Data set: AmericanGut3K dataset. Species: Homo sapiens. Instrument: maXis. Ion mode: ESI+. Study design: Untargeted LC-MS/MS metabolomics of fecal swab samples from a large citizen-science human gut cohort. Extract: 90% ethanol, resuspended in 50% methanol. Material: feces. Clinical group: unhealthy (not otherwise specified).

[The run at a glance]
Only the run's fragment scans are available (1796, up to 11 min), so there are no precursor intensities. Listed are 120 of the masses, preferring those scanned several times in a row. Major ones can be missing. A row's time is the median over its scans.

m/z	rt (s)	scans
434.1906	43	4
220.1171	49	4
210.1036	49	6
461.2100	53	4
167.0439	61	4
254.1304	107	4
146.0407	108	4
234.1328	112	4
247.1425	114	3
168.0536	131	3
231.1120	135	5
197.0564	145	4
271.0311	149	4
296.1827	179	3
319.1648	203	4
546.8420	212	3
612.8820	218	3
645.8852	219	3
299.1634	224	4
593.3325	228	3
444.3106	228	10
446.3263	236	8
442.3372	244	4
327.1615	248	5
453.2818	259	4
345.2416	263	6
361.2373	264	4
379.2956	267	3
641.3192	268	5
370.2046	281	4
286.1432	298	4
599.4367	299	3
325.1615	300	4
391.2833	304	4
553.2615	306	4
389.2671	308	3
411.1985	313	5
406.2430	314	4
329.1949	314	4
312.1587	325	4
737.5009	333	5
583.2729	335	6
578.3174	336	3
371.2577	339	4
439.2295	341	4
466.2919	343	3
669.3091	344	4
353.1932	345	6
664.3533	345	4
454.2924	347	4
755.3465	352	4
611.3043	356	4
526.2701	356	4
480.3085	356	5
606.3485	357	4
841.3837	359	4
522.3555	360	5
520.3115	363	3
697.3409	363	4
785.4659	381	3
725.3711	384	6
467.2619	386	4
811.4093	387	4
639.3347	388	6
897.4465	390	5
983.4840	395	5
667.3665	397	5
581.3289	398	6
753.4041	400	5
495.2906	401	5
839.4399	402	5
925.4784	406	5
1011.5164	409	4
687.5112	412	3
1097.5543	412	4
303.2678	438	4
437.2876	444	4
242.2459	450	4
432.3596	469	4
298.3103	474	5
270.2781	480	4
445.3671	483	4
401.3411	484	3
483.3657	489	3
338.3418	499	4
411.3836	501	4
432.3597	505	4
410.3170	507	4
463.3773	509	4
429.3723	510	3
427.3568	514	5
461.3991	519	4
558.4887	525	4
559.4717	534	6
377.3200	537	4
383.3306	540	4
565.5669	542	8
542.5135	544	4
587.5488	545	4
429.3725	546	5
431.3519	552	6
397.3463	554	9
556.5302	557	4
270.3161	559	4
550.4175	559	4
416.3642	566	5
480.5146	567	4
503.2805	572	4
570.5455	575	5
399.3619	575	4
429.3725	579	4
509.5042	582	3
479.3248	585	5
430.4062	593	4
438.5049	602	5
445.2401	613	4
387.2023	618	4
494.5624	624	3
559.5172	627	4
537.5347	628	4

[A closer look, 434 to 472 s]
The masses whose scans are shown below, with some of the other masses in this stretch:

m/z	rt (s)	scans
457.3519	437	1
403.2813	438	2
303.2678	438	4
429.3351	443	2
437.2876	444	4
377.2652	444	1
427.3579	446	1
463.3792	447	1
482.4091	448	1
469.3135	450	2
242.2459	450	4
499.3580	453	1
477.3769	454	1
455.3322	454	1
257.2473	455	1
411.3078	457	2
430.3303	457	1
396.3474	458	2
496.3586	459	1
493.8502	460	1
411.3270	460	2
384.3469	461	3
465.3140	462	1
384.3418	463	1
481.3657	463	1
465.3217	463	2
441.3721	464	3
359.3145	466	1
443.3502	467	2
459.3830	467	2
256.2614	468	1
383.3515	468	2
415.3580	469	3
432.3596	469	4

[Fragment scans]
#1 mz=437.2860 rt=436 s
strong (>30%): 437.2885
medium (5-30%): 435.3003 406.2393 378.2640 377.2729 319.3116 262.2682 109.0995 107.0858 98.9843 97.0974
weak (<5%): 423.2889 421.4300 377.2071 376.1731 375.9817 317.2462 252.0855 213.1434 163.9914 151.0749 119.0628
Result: Ion formula C23H42NaO6+; adduct and structure open. A better scan would help confirm this.

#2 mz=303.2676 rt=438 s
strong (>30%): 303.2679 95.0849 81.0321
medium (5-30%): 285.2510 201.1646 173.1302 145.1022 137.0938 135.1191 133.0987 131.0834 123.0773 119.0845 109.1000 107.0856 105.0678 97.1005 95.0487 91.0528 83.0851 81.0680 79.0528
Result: Ion formula C21H35O+; adduct and structure open. A better scan would help confirm this.

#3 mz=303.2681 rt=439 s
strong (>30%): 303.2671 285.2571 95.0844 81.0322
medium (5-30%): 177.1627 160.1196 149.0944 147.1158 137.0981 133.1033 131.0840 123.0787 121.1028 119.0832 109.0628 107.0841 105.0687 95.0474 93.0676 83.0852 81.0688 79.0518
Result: Ion formula C21H35O+; adduct and structure open. A better scan would help confirm this.

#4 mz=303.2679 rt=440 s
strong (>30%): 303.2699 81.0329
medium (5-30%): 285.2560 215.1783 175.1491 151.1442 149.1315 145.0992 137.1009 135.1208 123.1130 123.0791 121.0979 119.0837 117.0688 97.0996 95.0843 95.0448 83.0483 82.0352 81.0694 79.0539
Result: Ion formula C21H35O+; adduct and structure open.

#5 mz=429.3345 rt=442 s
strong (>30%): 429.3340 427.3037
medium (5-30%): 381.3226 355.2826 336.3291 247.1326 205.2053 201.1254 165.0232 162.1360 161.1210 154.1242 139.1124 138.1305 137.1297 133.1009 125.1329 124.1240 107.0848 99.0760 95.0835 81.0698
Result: Small ions: 139.1124 C9H15O+, 133.1009 C10H13+, 125.1329 C9H17+, 107.0848 C8H11+, 81.0698 C6H9+.

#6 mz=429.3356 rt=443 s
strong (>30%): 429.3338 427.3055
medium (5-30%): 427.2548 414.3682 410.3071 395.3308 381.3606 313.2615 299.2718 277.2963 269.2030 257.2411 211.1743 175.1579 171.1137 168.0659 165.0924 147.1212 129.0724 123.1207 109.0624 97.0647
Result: Ion formula probably C28H45O3+.

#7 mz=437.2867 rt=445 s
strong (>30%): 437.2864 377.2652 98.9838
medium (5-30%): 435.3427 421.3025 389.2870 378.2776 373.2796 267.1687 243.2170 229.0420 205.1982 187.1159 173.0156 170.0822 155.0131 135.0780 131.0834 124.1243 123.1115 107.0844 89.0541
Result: Ion formula probably C23H42NaO6+. Estimated probability 0.58.
Assigned peaks: 437.2864: C23H42NaO6+ precursor; 389.2870: C21H41O6+ loss of C2HNa; 378.2776: C23H38O4+•; 377.2652: C21H38NaO4+ loss of C2H4O2; 135.0780: C7H12NaO+; 107.0844: C8H11+

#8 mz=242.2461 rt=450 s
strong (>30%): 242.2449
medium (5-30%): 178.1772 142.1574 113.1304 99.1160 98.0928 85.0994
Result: Ion formula C15H32NO+; adduct and structure open. A better scan would help confirm this.

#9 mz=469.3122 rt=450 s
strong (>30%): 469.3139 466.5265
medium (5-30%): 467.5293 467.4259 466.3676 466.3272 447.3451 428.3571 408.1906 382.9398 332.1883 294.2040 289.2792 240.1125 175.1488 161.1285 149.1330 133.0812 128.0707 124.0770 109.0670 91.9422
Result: Ion formula probably C24H46NaO7+. Another ion of the same compound would help confirm this.

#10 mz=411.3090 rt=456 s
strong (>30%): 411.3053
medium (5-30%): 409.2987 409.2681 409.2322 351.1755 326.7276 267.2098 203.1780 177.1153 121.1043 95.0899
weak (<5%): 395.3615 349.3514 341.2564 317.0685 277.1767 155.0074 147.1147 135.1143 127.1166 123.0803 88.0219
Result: Ion formula probably C22H44NaO5+. Another ion of the same compound would help confirm this.

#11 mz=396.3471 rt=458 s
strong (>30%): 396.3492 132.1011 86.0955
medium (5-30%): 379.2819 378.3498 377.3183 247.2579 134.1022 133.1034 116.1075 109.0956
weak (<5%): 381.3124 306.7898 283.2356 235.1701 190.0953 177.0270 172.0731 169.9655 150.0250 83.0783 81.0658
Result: Ion C24H46NO3+, likely [M+H]+ of C24H45NO3; structure open. Estimated probability 0.92. Likely class: Carboxylic acids and derivatives. A better scan would help confirm this.
Assigned peaks: 396.3492: C24H46NO3+ precursor; 132.1011: C6H14NO2+; 116.1075: C6H14NO+; 86.0955: C5H12N+

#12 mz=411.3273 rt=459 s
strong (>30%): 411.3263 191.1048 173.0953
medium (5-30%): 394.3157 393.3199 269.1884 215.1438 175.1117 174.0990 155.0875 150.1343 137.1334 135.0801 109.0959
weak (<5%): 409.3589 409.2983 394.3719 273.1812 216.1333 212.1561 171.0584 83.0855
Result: Ion formula probably C28H43O2+.

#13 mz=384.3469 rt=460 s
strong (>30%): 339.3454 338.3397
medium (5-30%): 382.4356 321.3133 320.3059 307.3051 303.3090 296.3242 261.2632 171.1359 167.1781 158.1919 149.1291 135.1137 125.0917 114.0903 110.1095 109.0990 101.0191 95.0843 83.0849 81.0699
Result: Ion formula C23H46NO3+; adduct and structure open. Estimated probability 0.98.
Assigned peaks: 338.3397: C22H44NO+ loss of CH2O2; 321.3133: C22H41O+ loss of CH5NO2; 167.1781: C12H23+; 114.0903: C6H12NO+; 95.0843: C7H11+; 83.0849: C6H11+; 81.0699: C6H9+

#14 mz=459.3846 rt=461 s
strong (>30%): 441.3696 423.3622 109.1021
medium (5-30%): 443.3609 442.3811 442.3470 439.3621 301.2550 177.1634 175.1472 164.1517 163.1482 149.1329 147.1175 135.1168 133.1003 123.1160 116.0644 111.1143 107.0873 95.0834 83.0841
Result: Ion C30H51O3+, likely [M+H]+ of C30H50O3; structure open. Estimated probability 0.81.
Structure candidates for C30H50O3 [M+H]+, most likely first: 20S,24S-dihydroxydammer-25-en-3-one, C=C(C)C(O)CCC(C)(O)C1CCC2(C)C1CCC1C3(C)CCC(=O)C(C)(C)C3CCC12C, p=0.06; 24,25-Dihydroxycycloartan-3-one, CC(CCC(O)C(C)(C)O)C1CCC2(C)C3CCC4C(C)(C)C(=O)CCC45CC35CCC12C, p=0.04; Dihydroniloticin, CC(CC(O)C1OC1(C)C)C1CCC2(C)C3=CCC4C(C)(C)C(O)CCC4(C)C3CCC12C, p=0.04; none of these, p=0.86
Assigned peaks: 442.3811: C30H50O2+•; 441.3696: C30H49O2+ loss of H2O; 423.3622: C30H47O+ loss of 2 H2O; 177.1634: C13H21+; 175.1472: C13H19+; 163.1482: C12H19+; 149.1329: C11H17+; 147.1175: C11H15+; 135.1168: C10H15+; 133.1003: C10H13+; 123.1160: C9H15+

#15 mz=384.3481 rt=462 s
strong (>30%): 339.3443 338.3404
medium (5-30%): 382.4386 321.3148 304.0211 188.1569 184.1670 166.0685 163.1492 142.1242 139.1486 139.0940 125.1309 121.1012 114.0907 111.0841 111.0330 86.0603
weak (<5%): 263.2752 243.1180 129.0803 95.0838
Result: Ion formula C23H46NO3+; adduct and structure open. Estimated probability 0.97.
Assigned peaks: 338.3404: C22H44NO+ loss of CH2O2; 321.3148: C22H41O+ loss of CH5NO2; 139.1486: C10H19+; 121.1012: C9H13+; 114.0907: C6H12NO+; 86.0603: C4H8NO+

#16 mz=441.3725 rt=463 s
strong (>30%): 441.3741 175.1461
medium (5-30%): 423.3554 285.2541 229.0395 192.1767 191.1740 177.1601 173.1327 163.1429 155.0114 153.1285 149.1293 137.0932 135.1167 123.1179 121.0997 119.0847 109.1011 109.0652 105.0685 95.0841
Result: Appears at about the same time as scan 14, and the two masses fit one molecule, C30H50O3, as [M+H]+ there and [M+H-H2O]+ here. That would make the ion C30H49O2+.

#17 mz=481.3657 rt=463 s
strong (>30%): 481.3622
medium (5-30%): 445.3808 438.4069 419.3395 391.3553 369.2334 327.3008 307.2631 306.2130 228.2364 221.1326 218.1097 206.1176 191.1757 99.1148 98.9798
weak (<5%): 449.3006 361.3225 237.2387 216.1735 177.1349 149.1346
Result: Elutes with scan 14, and the two masses fit one molecule, C30H50O3, as [M+H]+ there and [M+Na]+ here. The ion is then C30H50NaO3+.

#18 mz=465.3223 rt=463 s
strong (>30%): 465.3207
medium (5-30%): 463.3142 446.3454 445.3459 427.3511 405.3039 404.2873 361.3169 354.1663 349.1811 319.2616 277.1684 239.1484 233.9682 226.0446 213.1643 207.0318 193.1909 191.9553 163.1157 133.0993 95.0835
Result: Ion formula probably C27H45O6+. A better scan would help confirm this.

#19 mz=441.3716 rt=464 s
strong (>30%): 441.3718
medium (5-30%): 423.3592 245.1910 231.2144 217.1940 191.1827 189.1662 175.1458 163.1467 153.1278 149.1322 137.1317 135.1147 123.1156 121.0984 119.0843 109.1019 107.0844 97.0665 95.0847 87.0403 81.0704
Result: Appears at about the same time as scan 14, and together they fit one molecule, C30H50O3, as [M+H]+ there and [M+H-H2O]+ here. The ion is then C30H49O2+.

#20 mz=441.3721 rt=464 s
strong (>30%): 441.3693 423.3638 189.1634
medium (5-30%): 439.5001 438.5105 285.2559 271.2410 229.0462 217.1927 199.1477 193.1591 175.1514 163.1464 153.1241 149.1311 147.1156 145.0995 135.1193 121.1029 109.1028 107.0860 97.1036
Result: Elutes with scan 14, and together they fit one molecule, C30H50O3, as [M+H]+ there and [M+H-H2O]+ here. The ion is then C30H49O2+.

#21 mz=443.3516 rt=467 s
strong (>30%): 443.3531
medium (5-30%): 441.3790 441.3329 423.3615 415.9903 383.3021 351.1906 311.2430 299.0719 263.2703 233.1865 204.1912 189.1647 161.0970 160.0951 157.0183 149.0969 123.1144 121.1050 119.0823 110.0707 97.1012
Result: Ion formula probably C29H47O3+. Some main peaks are unassigned, so the spectrum may be mixed.

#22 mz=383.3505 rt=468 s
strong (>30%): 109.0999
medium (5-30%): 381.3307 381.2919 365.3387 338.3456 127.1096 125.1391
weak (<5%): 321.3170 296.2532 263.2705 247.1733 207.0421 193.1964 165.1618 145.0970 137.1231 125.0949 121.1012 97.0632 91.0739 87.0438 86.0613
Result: Ion formula C24H47O3+; adduct and structure open. A better scan would help confirm this.

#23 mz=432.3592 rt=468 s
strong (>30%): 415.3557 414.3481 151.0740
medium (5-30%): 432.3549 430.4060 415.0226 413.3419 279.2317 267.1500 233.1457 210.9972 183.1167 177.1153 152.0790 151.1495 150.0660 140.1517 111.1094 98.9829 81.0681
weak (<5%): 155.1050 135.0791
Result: Ion formula probably C26H46N3O2+. A better scan would help confirm this. Estimated probability 0.71.
Assigned peaks: 432.3549: C26H46N3O2+ precursor; 415.3557: C26H45N3O+•; 414.3481: C26H44N3O+ loss of H2O; 279.2317: C18H31O2+; 183.1167: C14H15+; 150.0660: C7H8N3O+

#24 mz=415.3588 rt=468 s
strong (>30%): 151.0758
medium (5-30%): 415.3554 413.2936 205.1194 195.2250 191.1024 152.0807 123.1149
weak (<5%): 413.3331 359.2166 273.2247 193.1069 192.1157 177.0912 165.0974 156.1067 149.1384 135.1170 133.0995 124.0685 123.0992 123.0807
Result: Ion formula probably C28H47O2+. A better scan would help confirm this. Estimated probability 0.81.
Assigned peaks: 415.3554: C28H47O2+ precursor; 151.0758: C9H11O2+

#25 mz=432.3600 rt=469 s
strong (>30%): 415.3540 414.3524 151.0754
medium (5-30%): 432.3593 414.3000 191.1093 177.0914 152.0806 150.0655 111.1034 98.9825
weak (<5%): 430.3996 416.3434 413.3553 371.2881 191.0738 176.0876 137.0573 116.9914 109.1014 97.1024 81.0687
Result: Ion formula probably C26H46N3O2+. A better scan would help confirm this.

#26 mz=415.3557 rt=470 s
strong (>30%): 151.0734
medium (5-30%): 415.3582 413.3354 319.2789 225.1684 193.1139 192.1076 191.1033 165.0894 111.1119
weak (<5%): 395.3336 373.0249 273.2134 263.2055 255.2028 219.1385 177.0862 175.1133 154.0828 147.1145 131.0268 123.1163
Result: Ion formula probably C28H47O2+. A better scan would help confirm this. Some main peaks are unassigned, so the spectrum may be mixed.

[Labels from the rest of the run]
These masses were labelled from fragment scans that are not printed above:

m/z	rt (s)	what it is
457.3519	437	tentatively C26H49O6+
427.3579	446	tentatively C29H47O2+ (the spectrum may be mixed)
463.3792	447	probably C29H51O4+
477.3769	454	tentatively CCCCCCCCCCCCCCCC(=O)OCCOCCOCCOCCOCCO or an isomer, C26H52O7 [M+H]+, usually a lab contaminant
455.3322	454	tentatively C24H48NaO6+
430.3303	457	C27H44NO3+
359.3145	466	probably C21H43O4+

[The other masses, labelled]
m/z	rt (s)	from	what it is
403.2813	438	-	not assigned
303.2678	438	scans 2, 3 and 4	probably C21H35O+
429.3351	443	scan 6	tentatively C28H45O3+
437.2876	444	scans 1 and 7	probably C23H42NaO6+
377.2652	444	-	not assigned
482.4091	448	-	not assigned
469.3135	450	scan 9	tentatively C24H46NaO7+
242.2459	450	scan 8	probably C15H32NO+
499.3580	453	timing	probably [M+Na]+ of the molecule that gives 477.3769 (tentatively CCCCCCCCCCCCCCCC(=O)OCCOCCOCCOCCOCCO or an isomer), usually a lab contaminant
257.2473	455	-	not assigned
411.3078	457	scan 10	tentatively C22H44NaO5+
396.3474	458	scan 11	probably C24H45NO3 [M+H]+
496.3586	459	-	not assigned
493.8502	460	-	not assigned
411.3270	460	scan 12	tentatively C28H43O2+
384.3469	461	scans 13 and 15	C23H46NO3+
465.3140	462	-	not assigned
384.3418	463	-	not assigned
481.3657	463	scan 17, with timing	probably [M+Na]+ of the molecule that gives 459.3830 (C30H50O3)
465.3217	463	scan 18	tentatively C27H45O6+
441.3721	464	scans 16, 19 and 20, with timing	probably [M+H-H2O]+ of the molecule that gives 459.3830 (C30H50O3)
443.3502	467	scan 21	tentatively C29H47O3+ (the spectrum may be mixed)
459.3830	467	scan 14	probably C30H50O3 [M+H]+
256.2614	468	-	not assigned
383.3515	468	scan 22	probably C24H47O3+
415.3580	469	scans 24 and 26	tentatively C28H47O2+
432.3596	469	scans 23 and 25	tentatively C26H46N3O2+

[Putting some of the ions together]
- At 454 s, 2 masses probably come from one molecule, tentatively CCCCCCCCCCCCCCCC(=O)OCCOCCOCCOCCOCCO or an isomer (C26H52O7), usually a lab contaminant: 477.3769 [M+H]+ and 499.3580 [M+Na]+.
- At 467 s, 3 masses probably come from one molecule, C30H50O3: 459.3830 [M+H]+, 481.3657 [M+Na]+ and 441.3721 [M+H-H2O]+.